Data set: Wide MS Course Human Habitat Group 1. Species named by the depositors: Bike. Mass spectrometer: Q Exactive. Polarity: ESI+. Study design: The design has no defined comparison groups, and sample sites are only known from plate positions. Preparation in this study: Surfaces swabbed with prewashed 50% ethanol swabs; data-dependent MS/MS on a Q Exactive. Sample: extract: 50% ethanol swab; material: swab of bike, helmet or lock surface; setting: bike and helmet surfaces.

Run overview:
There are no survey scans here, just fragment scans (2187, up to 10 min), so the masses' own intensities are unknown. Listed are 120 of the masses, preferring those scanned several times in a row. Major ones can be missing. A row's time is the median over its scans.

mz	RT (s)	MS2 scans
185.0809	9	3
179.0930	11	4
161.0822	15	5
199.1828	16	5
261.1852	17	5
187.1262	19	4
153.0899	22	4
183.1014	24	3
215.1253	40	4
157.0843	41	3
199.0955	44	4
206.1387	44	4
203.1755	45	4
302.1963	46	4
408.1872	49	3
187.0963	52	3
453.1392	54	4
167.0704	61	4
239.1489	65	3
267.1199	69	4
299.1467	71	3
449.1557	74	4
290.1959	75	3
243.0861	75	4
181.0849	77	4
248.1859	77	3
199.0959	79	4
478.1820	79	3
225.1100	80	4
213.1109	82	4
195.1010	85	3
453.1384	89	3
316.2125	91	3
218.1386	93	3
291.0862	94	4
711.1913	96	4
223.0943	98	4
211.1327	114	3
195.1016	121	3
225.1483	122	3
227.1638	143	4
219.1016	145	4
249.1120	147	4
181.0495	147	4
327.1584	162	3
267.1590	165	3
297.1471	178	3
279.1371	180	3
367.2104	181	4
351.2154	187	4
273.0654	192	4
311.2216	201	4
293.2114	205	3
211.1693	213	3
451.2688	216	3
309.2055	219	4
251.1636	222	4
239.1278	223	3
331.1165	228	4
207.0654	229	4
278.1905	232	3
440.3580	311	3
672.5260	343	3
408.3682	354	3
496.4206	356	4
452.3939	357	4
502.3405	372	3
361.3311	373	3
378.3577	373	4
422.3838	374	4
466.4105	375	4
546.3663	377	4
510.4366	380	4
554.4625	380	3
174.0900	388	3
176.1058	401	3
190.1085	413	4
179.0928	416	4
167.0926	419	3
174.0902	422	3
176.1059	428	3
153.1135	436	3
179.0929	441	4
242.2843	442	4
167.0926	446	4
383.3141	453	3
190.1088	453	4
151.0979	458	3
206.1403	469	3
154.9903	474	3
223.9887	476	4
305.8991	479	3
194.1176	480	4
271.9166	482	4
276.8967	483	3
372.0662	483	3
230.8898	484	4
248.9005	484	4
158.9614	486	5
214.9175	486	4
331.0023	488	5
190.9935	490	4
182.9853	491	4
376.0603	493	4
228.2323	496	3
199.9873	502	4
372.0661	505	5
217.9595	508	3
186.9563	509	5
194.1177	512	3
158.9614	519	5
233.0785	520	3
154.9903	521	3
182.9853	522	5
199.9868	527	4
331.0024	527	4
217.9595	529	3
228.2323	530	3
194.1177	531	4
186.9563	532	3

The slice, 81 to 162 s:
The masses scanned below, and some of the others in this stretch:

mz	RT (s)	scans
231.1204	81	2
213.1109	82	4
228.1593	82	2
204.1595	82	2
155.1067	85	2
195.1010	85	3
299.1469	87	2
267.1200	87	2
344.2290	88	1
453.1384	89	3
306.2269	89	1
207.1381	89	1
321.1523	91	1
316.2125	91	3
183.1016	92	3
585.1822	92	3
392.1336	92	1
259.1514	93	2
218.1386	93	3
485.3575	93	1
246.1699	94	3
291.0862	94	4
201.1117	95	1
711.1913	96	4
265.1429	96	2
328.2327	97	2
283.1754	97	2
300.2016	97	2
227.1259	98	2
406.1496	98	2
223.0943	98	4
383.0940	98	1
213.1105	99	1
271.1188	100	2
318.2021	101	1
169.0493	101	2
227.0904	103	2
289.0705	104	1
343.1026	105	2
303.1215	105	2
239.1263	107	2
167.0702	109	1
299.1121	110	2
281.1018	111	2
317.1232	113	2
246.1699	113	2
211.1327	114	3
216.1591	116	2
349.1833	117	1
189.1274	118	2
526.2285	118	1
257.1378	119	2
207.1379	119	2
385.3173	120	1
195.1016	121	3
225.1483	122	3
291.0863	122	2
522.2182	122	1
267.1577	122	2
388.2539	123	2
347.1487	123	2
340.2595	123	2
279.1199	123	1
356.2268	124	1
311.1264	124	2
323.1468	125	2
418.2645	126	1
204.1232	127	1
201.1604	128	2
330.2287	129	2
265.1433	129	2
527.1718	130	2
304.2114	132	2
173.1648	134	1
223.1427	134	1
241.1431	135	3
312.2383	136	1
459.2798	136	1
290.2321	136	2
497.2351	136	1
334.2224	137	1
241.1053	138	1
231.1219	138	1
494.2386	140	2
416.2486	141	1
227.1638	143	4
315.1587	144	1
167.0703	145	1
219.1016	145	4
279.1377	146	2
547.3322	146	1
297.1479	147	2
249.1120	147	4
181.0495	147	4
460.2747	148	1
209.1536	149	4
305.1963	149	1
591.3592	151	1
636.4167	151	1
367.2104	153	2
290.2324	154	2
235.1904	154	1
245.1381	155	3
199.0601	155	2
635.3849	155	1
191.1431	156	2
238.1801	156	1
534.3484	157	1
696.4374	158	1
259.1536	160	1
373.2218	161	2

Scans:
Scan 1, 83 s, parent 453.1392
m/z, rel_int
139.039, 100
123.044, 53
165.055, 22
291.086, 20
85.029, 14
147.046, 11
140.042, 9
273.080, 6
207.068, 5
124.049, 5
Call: Likely formula C21H24O11 ([M+H]+, ion C21H25O11+). (p = 0.99). Likely class: Flavonoids.
Chance of each structure for C21H24O11 [M+H]+: Catechin 7-O-glucopyranoside, OCC1OC(Oc2cc(O)c3c(c2)OC(c2ccc(O)c(O)c2)C(O)C3)C(O)C(O)C1O (0.50); Catechin-5-O-glucoside, OCC1OC(Oc2cc(O)cc3c2CC(O)C(c2ccc(O)c(O)c2)O3)C(O)C(O)C1O (0.17); Catechin 4'-O-glucopyranoside, OCC1OC(Oc2ccc(C3Oc4cc(O)cc(O)c4CC3O)cc2O)C(O)C(O)C1O (0.07); Catechin 3'-glucoside, OCC1OC(Oc2cc(C3Oc4cc(O)cc(O)c4CC3O)ccc2O)C(O)C(O)C1O (0.05); other (0.21)
Peaks: 85.029 C4H5O2+; 123.044 C7H7O2+; 139.039 C7H7O3+; 165.055 C9H9O3+; 291.086 C15H15O6+

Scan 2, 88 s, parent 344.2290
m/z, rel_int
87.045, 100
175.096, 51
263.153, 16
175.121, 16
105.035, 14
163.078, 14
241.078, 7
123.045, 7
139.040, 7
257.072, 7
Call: Tentatively heptaethylene glycol, OCCOCCOCCOCCOCCOCCOCCO (C14H30O8, [M+NH4]+). This scan alone may not settle the call. (p = 0.58).
Chance of each structure for C14H30O8 [M+NH4]+: heptaethylene glycol, OCCOCCOCCOCCOCCOCCOCCO (0.58); other (0.42)
Peaks: 87.045 C4H7O2+; 123.045 C7H7O2+; 139.040 C7H7O3+; 175.096 C8H15O4+

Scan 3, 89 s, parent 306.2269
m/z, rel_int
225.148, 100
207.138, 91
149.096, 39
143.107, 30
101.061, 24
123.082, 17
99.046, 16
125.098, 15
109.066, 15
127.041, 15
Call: Ion formula probably C15H32NO5+. This spectrum alone may not be enough to confirm it. (p = 0.60).
Peaks: 143.107 C8H15O2+; 149.096 C10H13O+; 207.138 C13H19O2+; 225.148 C13H21O3+

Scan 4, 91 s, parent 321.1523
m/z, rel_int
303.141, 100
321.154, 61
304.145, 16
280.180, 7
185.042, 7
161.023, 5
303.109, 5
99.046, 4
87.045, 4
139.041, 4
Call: Neutral losses: H2O to 303.141. Formula candidates: C18H25O3S+, score 0.10. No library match.

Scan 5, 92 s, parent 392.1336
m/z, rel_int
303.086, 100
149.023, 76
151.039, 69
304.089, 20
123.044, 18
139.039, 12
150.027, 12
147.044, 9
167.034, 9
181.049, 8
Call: Likely formula C19H18O8 ([M+NH4]+, ion C19H22NO8+). (p = 0.89).
Peaks: 123.044 C7H7O2+; 139.039 C7H7O3+; 147.044 C9H7O2+; 149.023 C8H5O3+; 151.039 C8H7O3+; 167.034 C8H7O4+; 181.049 C9H9O4+; 303.086 C16H15O6+

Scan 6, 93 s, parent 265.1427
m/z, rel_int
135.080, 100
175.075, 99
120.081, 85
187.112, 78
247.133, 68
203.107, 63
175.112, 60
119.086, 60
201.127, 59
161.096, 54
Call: Neutral losses: H2O to 247.133, CH2O2 + H2O to 201.127, C6H10O4 to 119.086. Fragments with one fitting formula: 135.080 C9H11O+, 120.081 C8H10N+, 119.086 C9H11+. Formula: undetermined. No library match.

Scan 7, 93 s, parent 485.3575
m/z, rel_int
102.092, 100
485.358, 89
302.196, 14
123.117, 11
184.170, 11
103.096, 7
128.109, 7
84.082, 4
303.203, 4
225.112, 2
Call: [M+H]+ of C26H48N2O6, probably CC1(C)CC(OC(=O)CCC(=O)OC2CC(C)(C)N(CCO)C(C)(C)C2)CC(C)(C)N1CCO. (p = 0.72). Likely class: Piperidines.
Chance of each structure for C26H48N2O6 [M+H]+: CC1(C)CC(OC(=O)CCC(=O)OC2CC(C)(C)N(CCO)C(C)(C)C2)CC(C)(C)N1CCO (0.72); CCON1C(C)(C)CC(OC(=O)CCC(=O)OC2CC(C)(C)N(OCC)C(C)(C)C2)CC1(C)C (0.04); other (0.24)
Peaks: 102.092 C5H12NO+; 123.117 C9H15+; 184.170 C11H22NO+ (piece *C1CC(C)(C)N(CCO)C(C)(C)C1); 302.196 C15H28NO5+ (piece *OC(=O)CCC(=O)OC1CC(C)(C)N(CCO)C(C)(C)C1); 485.358 precursor

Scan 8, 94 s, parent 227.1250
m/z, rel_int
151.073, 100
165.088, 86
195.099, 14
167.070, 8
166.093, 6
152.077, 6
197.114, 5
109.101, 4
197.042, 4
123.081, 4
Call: Neutral losses: CH4O to 195.099. Formula candidates: C10H20NaO4+, score 0.12. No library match.

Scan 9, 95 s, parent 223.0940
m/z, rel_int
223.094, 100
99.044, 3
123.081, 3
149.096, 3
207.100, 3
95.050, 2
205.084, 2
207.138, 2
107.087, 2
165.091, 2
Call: Ion formula probably C10H16NaO4+. (p = 0.69).
Peaks: 95.050 C6H7O+; 99.044 C5H7O2+; 123.081 C8H11O+; 149.096 C10H13O+; 165.091 C10H13O2+; 205.084 C10H14NaO3+; 223.094 precursor

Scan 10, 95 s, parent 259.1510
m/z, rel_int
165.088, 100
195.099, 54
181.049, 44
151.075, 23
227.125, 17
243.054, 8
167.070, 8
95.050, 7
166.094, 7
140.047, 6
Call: Likely formula C9H18N6O3 ([M+H]+, ion C9H19N6O3+). (p = 0.89).
Chance of each structure for C9H18N6O3 [M+H]+: COCNc1nc(NCOC)nc(NCOC)n1 (0.45); COCNc1nc(N)nc(N(COC)COC)n1 (0.24); other (0.31)
Peaks: 151.075 C7H9N3O+•; 165.088 C6H9N6+; 195.099 C7H11N6O+; 227.125 C8H15N6O2+

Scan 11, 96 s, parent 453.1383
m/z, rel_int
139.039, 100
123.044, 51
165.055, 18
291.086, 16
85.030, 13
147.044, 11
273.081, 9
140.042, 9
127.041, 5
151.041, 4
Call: Tentatively Catechin 7-O-glucopyranoside, OCC1OC(Oc2cc(O)c3c(c2)OC(c2ccc(O)c(O)c2)C(O)C3)C(O)C(O)C1O or a related isomer (C21H24O11, [M+H]+). (p = 0.50). Likely class: Flavonoids.
Peaks: 123.044 C7H7O2+; 139.039 C7H7O3+; 147.044 C9H7O2+; 165.055 C9H9O3+; 291.086 C15H15O6+

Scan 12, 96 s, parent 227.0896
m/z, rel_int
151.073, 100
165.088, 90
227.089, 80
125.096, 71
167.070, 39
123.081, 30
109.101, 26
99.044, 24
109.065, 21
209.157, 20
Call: Likely formula C9H16O5 ([M+Na]+, ion C9H16NaO5+). Another ion of the same compound would help confirm this. (p = 0.81).
Peaks: 99.044 C5H7O2+; 109.065 C7H9O+; 109.101 C8H13+; 123.081 C8H11O+; 125.096 C8H13O+; 151.073 C7H12NaO2+; 165.088 C8H14NaO2+; 167.070 C9H11O3+; 227.089 precursor

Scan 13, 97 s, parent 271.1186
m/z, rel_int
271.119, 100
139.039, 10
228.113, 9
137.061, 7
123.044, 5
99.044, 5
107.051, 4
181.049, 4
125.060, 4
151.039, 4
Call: Neutral losses: HNCO to 228.113, C6H10O4 to 125.060. Fragments with one fitting formula: 139.039 C7H7O3+, 125.060 C7H9O2+, 123.044 C7H7O2+, 99.044 C5H7O2+. Formula: undetermined. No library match.

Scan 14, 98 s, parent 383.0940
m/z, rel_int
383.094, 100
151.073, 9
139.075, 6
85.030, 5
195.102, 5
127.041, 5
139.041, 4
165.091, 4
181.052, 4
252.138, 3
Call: Formula: undetermined. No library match.

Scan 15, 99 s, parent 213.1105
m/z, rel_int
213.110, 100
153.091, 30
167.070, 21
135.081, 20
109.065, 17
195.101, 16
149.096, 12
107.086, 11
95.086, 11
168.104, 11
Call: Neutral losses: H2O to 195.101. Fragments with one fitting formula: 149.096 C10H13O+, 135.081 C9H11O+, 109.065 C7H9O+, 107.086 C8H11+. Formula: undetermined. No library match.

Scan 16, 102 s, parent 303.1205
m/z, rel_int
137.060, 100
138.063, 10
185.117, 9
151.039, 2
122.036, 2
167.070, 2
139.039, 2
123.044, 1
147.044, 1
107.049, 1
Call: Formula candidates: C10H24O8P+, score 0.33; C15H20NaO5+, score 0.09. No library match.

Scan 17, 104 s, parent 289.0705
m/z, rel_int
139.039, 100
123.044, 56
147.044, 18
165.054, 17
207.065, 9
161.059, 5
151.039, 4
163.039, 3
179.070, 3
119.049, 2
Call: Ion formula C15H13O6+; adduct and structure open. (p = 0.99). Likely class: Flavonoids.
Peaks: 123.044 C7H7O2+; 139.039 C7H7O3+; 147.044 C9H7O2+; 161.059 C10H9O2+; 165.054 C9H9O3+; 207.065 C11H11O4+

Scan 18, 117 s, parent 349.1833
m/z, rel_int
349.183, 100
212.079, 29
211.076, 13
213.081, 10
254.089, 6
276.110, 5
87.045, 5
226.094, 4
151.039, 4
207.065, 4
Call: Ion formula probably C14H30NaO8+. Another ion of the same compound would help confirm this.

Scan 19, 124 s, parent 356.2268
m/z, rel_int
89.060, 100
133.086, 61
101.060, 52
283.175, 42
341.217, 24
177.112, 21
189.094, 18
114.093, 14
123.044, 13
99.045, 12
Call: Likely formula C15H30O8 ([M+NH4]+, ion C15H34NO8+). (p = 0.80).
Peaks: 89.060 C4H9O2+; 99.045 C5H7O2+; 101.060 C5H9O2+; 123.044 C7H7O2+; 133.086 C6H13O3+; 177.112 C8H17O4+; 283.175 C12H27O7+

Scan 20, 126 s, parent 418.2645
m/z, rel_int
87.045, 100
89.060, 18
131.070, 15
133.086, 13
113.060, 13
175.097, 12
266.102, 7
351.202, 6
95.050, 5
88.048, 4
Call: Tentatively COC(O)COCCOCCOCCOCCOCCOCCOCCO or a related isomer (C17H36O10, [M+NH4]+). (p = 0.50).
Chance of each structure for C17H36O10 [M+NH4]+: COC(O)COCCOCCOCCOCCOCCOCCOCCO (0.17); other (0.83)
Peaks: 87.045 C4H7O2+; 89.060 C4H9O2+; 95.050 C6H7O+; 113.060 C6H9O2+; 131.070 C6H11O3+; 133.086 C6H13O3+; 175.097 C8H15O4+; 351.202 C16H31O8+

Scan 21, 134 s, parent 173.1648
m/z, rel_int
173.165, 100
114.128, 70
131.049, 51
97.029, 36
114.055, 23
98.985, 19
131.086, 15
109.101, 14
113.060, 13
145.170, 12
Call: Ion formula C9H21N2O+; adduct and structure open. May be an in-source fragment.

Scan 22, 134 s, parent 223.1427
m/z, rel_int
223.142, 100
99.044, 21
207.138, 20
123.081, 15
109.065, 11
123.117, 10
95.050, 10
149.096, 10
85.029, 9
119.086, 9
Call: Fragments with one fitting formula: 149.096 C10H13O+, 123.117 C9H15+, 123.081 C8H11O+, 119.086 C9H11+, 109.065 C7H9O+, 99.044 C5H7O2+, 95.050 C6H7O+, 85.029 C4H5O2+. Formula: undetermined. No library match.

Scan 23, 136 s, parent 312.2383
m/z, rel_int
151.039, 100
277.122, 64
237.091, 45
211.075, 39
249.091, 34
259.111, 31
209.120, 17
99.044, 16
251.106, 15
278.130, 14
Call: Fragments with one fitting formula: 99.044 C5H7O2+. Formula: undetermined. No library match.

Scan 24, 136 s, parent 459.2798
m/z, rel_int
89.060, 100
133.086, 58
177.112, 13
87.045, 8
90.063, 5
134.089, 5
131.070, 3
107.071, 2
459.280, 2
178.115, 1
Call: Tentative: decaethylene glycol (C20H42O11, [M+H]+), OCCOCCOCCOCCOCCOCCOCCOCCOCCOCCO, or a close isomer. (Organic oxygen compounds / Organooxygen compounds).
Peaks: 87.045 C4H7O2+; 89.060 C4H9O2+; 107.071 C4H11O3+; 131.070 C6H11O3+; 133.086 C6H13O3+; 177.112 C8H17O4+; 459.280 precursor

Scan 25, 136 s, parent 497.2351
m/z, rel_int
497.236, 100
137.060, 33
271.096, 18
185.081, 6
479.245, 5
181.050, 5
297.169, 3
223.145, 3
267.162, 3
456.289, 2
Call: Elutes with scan 24, and together they fit one molecule, C20H42O11, as [M+H]+ there and [M+K]+ here. So this ion is probably C20H42KO11+.
Peaks: 137.060 C8H9O2+; 181.050 C9H9O4+; 185.081 C9H13O4+; 497.236 precursor

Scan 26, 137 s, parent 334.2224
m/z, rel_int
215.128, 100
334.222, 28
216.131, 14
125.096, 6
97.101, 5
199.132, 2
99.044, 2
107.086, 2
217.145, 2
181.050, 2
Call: Formula candidates: C16H32NO6+, score 0.71. Assuming C16H32NO6+: fragment formulas: 215.128 C11H19O4+, 125.096 C8H13O+, 97.101 C7H13+. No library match.

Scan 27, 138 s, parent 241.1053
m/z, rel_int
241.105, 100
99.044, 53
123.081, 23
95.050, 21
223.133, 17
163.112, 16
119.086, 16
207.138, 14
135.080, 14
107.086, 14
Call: Ion formula probably C10H18NaO5+. (p = 0.58).
Peaks: 95.050 C6H7O+; 99.044 C5H7O2+; 107.086 C8H11+; 119.086 C9H11+; 123.081 C8H11O+; 135.080 C9H11O+; 241.105 precursor

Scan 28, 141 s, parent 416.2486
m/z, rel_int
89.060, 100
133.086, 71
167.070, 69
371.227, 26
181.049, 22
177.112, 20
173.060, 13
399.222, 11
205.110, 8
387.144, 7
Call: Likely formula C17H34O10 ([M+NH4]+, ion C17H38NO10+). (p = 0.78).
Chance of each structure for C17H34O10 [M+NH4]+: O=C(O)CCOCCOCCOCCOCCOCCOCCOCCO (0.17); O=COCCOCCOCCOCCOCCOCCOCCOCCO (in silico) (0.08); other (0.75)
Peaks: 89.060 C4H9O2+; 133.086 C6H13O3+; 167.070 C9H11O3+; 173.060 C11H9O2+; 177.112 C8H17O4+; 181.049 C9H9O4+; 371.227 C16H35O9+; 399.222 C17H35O10+

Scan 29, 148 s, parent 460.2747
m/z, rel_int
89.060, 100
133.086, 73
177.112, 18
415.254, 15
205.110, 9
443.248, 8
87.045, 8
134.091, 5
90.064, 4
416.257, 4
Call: Likely formula C19H38O11 ([M+NH4]+, ion C19H42NO11+). (p = 0.94). Likely class: Carboxylic acids and derivatives.
Chance of each structure for C19H38O11 [M+NH4]+: O=COCCOCCOCCOCCOCCOCCOCCOCCOCCO (in silico) (0.18); O=C(O)CCOCCOCCOCCOCCOCCOCCOCCOCCO (0.12); other (0.70)
Peaks: 87.045 C4H7O2+; 89.060 C4H9O2+; 133.086 C6H13O3+; 177.112 C8H17O4+; 415.254 C18H39O10+; 443.248 C19H39O11+

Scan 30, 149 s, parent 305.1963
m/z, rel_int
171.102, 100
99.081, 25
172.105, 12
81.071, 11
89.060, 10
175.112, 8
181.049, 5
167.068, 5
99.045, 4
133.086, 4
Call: Fragments with one fitting formula: 171.102 C9H15O3+, 99.081 C6H11O+, 89.060 C4H9O2+, 81.071 C6H9+. Formula candidates: C15H29O6+, score 0.46. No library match.

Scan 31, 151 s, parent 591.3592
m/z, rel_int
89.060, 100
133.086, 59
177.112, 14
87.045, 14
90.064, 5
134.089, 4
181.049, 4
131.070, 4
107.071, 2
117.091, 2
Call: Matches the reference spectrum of HO-PEG13-OH. Formula C26H54O14, ion [M+H]+, structure OCCOCCOCCOCCOCCOCCOCCOCCOCCOCCOCCOCCOCCO.
Peaks: 87.045 C4H7O2+; 89.060 C4H9O2+ (piece *CCOCCO); 117.091 C6H13O2+; 131.070 C6H11O3+; 133.086 C6H13O3+ (piece *CCOCCOCCO); 177.112 C8H17O4+ (piece *CCOCCOCCOCCO)

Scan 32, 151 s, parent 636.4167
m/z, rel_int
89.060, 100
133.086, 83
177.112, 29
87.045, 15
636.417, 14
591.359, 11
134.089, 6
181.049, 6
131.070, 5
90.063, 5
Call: Likely formula C28H58O14 ([M+NH4]+, ion C28H62NO14+). (p = 0.93). Likely class: Organooxygen compounds.
Chance of each structure for C28H58O14 [M+NH4]+: CCOCCOCCOCCOCCOCCOCCOCCOCCOCCOCCOCCOCCOCCO (0.19); OCCOCCOCCOCCOCCOCCOCCCCOCCOCCOCCOCCOCCOCCO (in silico) (0.13); other (0.68)
Peaks: 87.045 C4H7O2+; 89.060 C4H9O2+; 131.070 C6H11O3+; 133.086 C6H13O3+; 177.112 C8H17O4+; 181.049 C9H9O4+; 591.359 C26H55O14+; 636.417 precursor

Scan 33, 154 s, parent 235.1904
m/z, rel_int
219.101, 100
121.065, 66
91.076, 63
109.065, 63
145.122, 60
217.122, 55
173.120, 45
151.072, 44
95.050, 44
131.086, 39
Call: Fragments with one fitting formula: 145.122 C8H17O2+, 91.076 C4H11O2+. Formula: undetermined. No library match.

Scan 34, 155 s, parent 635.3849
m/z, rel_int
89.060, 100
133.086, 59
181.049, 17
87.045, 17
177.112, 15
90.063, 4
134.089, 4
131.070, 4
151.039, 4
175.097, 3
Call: [M+H]+ of C28H58O15, probably HO-PEG14-OH, OCCOCCOCCOCCOCCOCCOCCOCCOCCOCCOCCOCCOCCOCCO. (p = 0.82). Likely class: Organooxygen compounds.
Chance of each structure for C28H58O15 [M+H]+: HO-PEG14-OH, OCCOCCOCCOCCOCCOCCOCCOCCOCCOCCOCCOCCOCCOCCO (0.82); other (0.18)
Peaks: 87.045 C4H7O2+; 89.060 C4H9O2+ (piece *CCOCCO); 131.070 C6H11O3+; 133.086 C6H13O3+ (piece *CCOCCOCCO); 177.112 C8H17O4+ (piece *CCOCCOCCOCCO); 181.049 C9H9O4+

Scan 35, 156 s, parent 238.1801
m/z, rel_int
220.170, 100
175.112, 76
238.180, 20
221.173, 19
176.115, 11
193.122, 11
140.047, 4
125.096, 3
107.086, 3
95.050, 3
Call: Likely formula C14H23NO2 ([M+H]+, ion C14H24NO2+). (p = 0.96).
Peaks: 175.112 C12H15O+; 193.122 C12H17O2+; 220.170 C14H22NO+; 238.180 precursor

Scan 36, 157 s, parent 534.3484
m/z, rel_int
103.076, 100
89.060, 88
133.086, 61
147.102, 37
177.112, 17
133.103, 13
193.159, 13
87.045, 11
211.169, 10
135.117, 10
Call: Likely formula C23H48O12 ([M+NH4]+, ion C23H52NO12+). (p = 1.00). Likely class: Organooxygen compounds.
Chance of each structure for C23H48O12 [M+NH4]+: COCCOCCOCCOCCOCCOCCOCCOCCOCCOCCOCCO (0.47); other (0.53)
Peaks: 89.060 C4H9O2+; 103.076 C5H11O2+; 133.086 C6H13O3+; 135.117 C10H15+; 147.102 C7H15O3+; 177.112 C8H17O4+; 193.159 C13H21O+; 211.169 C13H23O2+

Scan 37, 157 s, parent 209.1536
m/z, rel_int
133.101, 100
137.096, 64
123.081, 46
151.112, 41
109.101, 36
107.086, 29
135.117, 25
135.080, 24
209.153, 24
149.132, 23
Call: Ion formula C13H21O2+; adduct and structure open. (p = 1.00).
Peaks: 107.086 C8H11+; 109.101 C8H13+; 123.081 C8H11O+; 133.101 C10H13+; 135.080 C9H11O+; 135.117 C10H15+; 137.096 C9H13O+; 149.132 C11H17+; 151.112 C10H15O+; 209.153 precursor

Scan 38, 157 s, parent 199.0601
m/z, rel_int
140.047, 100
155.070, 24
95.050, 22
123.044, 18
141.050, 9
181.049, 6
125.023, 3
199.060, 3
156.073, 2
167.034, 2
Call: C9H10O5, seen as [M+H]+. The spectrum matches Syringic acid, COc1cc(C(=O)O)cc(OC)c1O (MSI level 2). Compound class: Benzenoids / Benzene and substituted derivatives.
Peaks: 95.050 C6H7O+; 123.044 C7H7O2+; 125.023 C6H5O3+; 140.047 C7H8O3+•; 155.070 C8H11O3+; 167.034 C8H7O4+; 181.049 C9H9O4+; 199.060 precursor

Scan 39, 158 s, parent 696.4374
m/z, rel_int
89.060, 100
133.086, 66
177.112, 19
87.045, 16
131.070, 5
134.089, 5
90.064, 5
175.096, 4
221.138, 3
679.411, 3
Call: [M+NH4]+ of C30H62O16, probably HO-PEG15-OH, OCCOCCOCCOCCOCCOCCOCCOCCOCCOCCOCCOCCOCCOCCOCCO. (p = 0.89). Likely class: Organooxygen compounds.
Chance of each structure for C30H62O16 [M+NH4]+: HO-PEG15-OH, OCCOCCOCCOCCOCCOCCOCCOCCOCCOCCOCCOCCOCCOCCOCCO (0.89); other (0.11)
Peaks: 87.045 C4H7O2+; 89.060 C4H9O2+ (piece *CCOCCO); 131.070 C6H11O3+; 133.086 C6H13O3+ (piece *CCOCCOCCO); 177.112 C8H17O4+ (piece *CCOCCOCCOCCO)

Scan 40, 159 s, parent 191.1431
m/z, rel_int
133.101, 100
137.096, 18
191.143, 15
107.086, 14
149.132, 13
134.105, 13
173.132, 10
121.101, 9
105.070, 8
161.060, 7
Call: Ion formula C13H19O+; adduct and structure open. (p = 1.00).
Peaks: 105.070 C8H9+; 107.086 C8H11+; 121.101 C9H13+; 133.101 C10H13+; 137.096 C9H13O+; 149.132 C11H17+; 173.132 C13H17+; 191.143 precursor

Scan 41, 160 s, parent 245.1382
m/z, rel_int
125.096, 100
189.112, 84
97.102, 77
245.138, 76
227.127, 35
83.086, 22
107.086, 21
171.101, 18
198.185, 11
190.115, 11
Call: Ion formula C12H21O5+; adduct and structure open. (p = 0.99).
Peaks: 83.086 C6H11+; 97.102 C7H13+; 107.086 C8H11+; 125.096 C8H13O+; 171.101 C9H15O3+; 189.112 C9H17O4+; 227.127 C12H19O4+; 245.138 precursor

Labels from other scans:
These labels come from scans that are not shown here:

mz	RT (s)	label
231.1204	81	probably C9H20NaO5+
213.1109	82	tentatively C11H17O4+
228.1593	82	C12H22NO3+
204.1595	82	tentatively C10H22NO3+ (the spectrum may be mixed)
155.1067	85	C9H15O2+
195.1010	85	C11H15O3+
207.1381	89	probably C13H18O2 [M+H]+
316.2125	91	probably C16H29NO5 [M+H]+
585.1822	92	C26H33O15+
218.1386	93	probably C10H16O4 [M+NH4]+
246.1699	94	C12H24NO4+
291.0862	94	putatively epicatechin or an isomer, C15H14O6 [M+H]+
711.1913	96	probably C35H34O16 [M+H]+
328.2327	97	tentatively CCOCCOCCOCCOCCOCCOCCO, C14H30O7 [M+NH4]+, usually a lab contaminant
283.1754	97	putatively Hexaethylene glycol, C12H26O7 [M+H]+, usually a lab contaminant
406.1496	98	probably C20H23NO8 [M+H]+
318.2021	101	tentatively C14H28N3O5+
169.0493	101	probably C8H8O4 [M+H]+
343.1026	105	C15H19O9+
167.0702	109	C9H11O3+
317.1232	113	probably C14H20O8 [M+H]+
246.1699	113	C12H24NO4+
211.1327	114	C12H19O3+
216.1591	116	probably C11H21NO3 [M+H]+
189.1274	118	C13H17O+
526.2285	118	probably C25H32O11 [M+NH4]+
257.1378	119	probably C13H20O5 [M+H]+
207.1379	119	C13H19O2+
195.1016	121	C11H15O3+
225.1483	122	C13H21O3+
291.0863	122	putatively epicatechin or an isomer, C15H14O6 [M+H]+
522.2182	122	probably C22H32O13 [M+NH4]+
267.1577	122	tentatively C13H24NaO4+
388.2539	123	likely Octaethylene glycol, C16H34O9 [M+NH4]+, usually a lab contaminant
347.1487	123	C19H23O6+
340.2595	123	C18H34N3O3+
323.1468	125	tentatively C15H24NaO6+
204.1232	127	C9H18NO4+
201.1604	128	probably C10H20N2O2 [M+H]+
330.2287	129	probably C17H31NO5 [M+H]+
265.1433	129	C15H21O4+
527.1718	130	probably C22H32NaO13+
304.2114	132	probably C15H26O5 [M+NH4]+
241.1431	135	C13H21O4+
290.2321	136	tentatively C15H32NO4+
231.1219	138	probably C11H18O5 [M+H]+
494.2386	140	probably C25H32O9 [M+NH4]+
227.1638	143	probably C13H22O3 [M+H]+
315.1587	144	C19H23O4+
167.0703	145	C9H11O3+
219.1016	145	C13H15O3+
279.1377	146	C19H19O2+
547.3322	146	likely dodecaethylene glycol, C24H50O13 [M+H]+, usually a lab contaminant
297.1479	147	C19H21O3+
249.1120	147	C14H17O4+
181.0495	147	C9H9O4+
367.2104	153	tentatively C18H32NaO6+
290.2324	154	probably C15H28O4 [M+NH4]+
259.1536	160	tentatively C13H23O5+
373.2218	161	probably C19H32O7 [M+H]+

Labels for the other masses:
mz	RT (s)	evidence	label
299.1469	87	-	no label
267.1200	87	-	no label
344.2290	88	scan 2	tentatively heptaethylene glycol, C14H30O8 [M+NH4]+, usually a lab contaminant
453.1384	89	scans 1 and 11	tentatively Catechin 7-O-glucopyranoside or an isomer, C21H24O11 [M+H]+
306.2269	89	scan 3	tentatively C15H32NO5+
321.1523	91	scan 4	no label
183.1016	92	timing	probably [M+H-H2O]+ of the molecule that gives 218.1386 (C10H16O4)
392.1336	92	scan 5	probably C19H18O8 [M+NH4]+
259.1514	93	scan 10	probably C9H18N6O3 [M+H]+
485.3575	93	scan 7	likely CC1(C)CC(OC(=O)CCC(=O)OC2CC(C)(C)N(CCO)C(C)(C)C2)CC(C)(C)N1CCO, C26H48N2O6 [M+H]+, usually a lab contaminant
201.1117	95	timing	probably [M+H]+ of the molecule that gives 218.1386 (C10H16O4)
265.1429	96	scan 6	no label
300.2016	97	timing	probably [M+NH4]+ of the molecule that gives 283.1754 (putatively Hexaethylene glycol), usually a lab contaminant
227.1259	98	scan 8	no label
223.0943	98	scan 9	tentatively C10H16NaO4+
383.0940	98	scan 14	no label
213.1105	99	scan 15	no label
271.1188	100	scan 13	no label
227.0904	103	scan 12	probably C9H16O5 [M+Na]+
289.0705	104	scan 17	C15H13O6+
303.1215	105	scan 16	no label
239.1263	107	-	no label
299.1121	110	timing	probably [M+H-H2O]+ of the molecule that gives 317.1232 (C14H20O8)
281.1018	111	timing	probably [M+H-2H2O]+ of the molecule that gives 317.1232 (C14H20O8)
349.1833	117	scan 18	tentatively C14H30NaO8+
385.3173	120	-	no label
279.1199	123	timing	probably [M+Na]+ of the molecule that gives 257.1378 (C13H20O5)
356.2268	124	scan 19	probably C15H30O8 [M+NH4]+
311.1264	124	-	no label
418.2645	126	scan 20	tentatively COC(O)COCCOCCOCCOCCOCCOCCOCCO or an isomer, C17H36O10 [M+NH4]+, usually a lab contaminant
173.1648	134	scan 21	probably C9H21N2O+
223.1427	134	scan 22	no label
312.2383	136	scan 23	no label
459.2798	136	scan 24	tentatively decaethylene glycol or an isomer, C20H42O11 [M+H]+, usually a lab contaminant
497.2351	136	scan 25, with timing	probably [M+K]+ of the molecule that gives 459.2798 (tentatively decaethylene glycol or an isomer), usually a lab contaminant
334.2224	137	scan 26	no label
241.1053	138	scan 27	tentatively C10H18NaO5+
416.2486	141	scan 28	probably C17H34O10 [M+NH4]+
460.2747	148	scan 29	probably C19H38O11 [M+NH4]+
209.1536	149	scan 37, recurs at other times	C13H21O2+ (perhaps background, or a peak's tail)
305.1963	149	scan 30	no label
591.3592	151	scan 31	putatively HO-PEG13-OH, C26H54O14 [M+H]+, usually a lab contaminant
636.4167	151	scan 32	probably C28H58O14 [M+NH4]+, in a PEG-type series, so probably a contaminant
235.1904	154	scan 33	no label
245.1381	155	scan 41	C12H21O5+
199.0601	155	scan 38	putatively Syringic acid, C9H10O5 [M+H]+
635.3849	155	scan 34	likely HO-PEG14-OH, C28H58O15 [M+H]+, usually a lab contaminant
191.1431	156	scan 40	C13H19O+
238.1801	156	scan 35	probably C14H23NO2 [M+H]+
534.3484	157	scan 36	probably C23H48O12 [M+NH4]+
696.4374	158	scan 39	likely HO-PEG15-OH, C30H62O16 [M+NH4]+, usually a lab contaminant

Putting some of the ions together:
- At 93 s, 3 masses probably come from one molecule, C10H16O4: 218.1386 [M+NH4]+, 201.1117 [M+H]+ and 183.1016 [M+H-H2O]+.
- At 97 s, 2 masses probably come from one molecule, putatively Hexaethylene glycol (C12H26O7), usually a lab contaminant: 283.1754 [M+H]+ and 300.2016 [M+NH4]+.
- At 113 s, 3 masses probably come from one molecule, C14H20O8: 317.1232 [M+H]+, 299.1121 [M+H-H2O]+ and 281.1018 [M+H-2H2O]+.
- At 119 s, 2 masses probably come from one molecule, C13H20O5: 257.1378 [M+H]+ and 279.1199 [M+Na]+.
- At 136 s, 2 masses probably come from one molecule, tentatively decaethylene glycol or an isomer (C20H42O11), usually a lab contaminant: 459.2798 [M+H]+ and 497.2351 [M+K]+.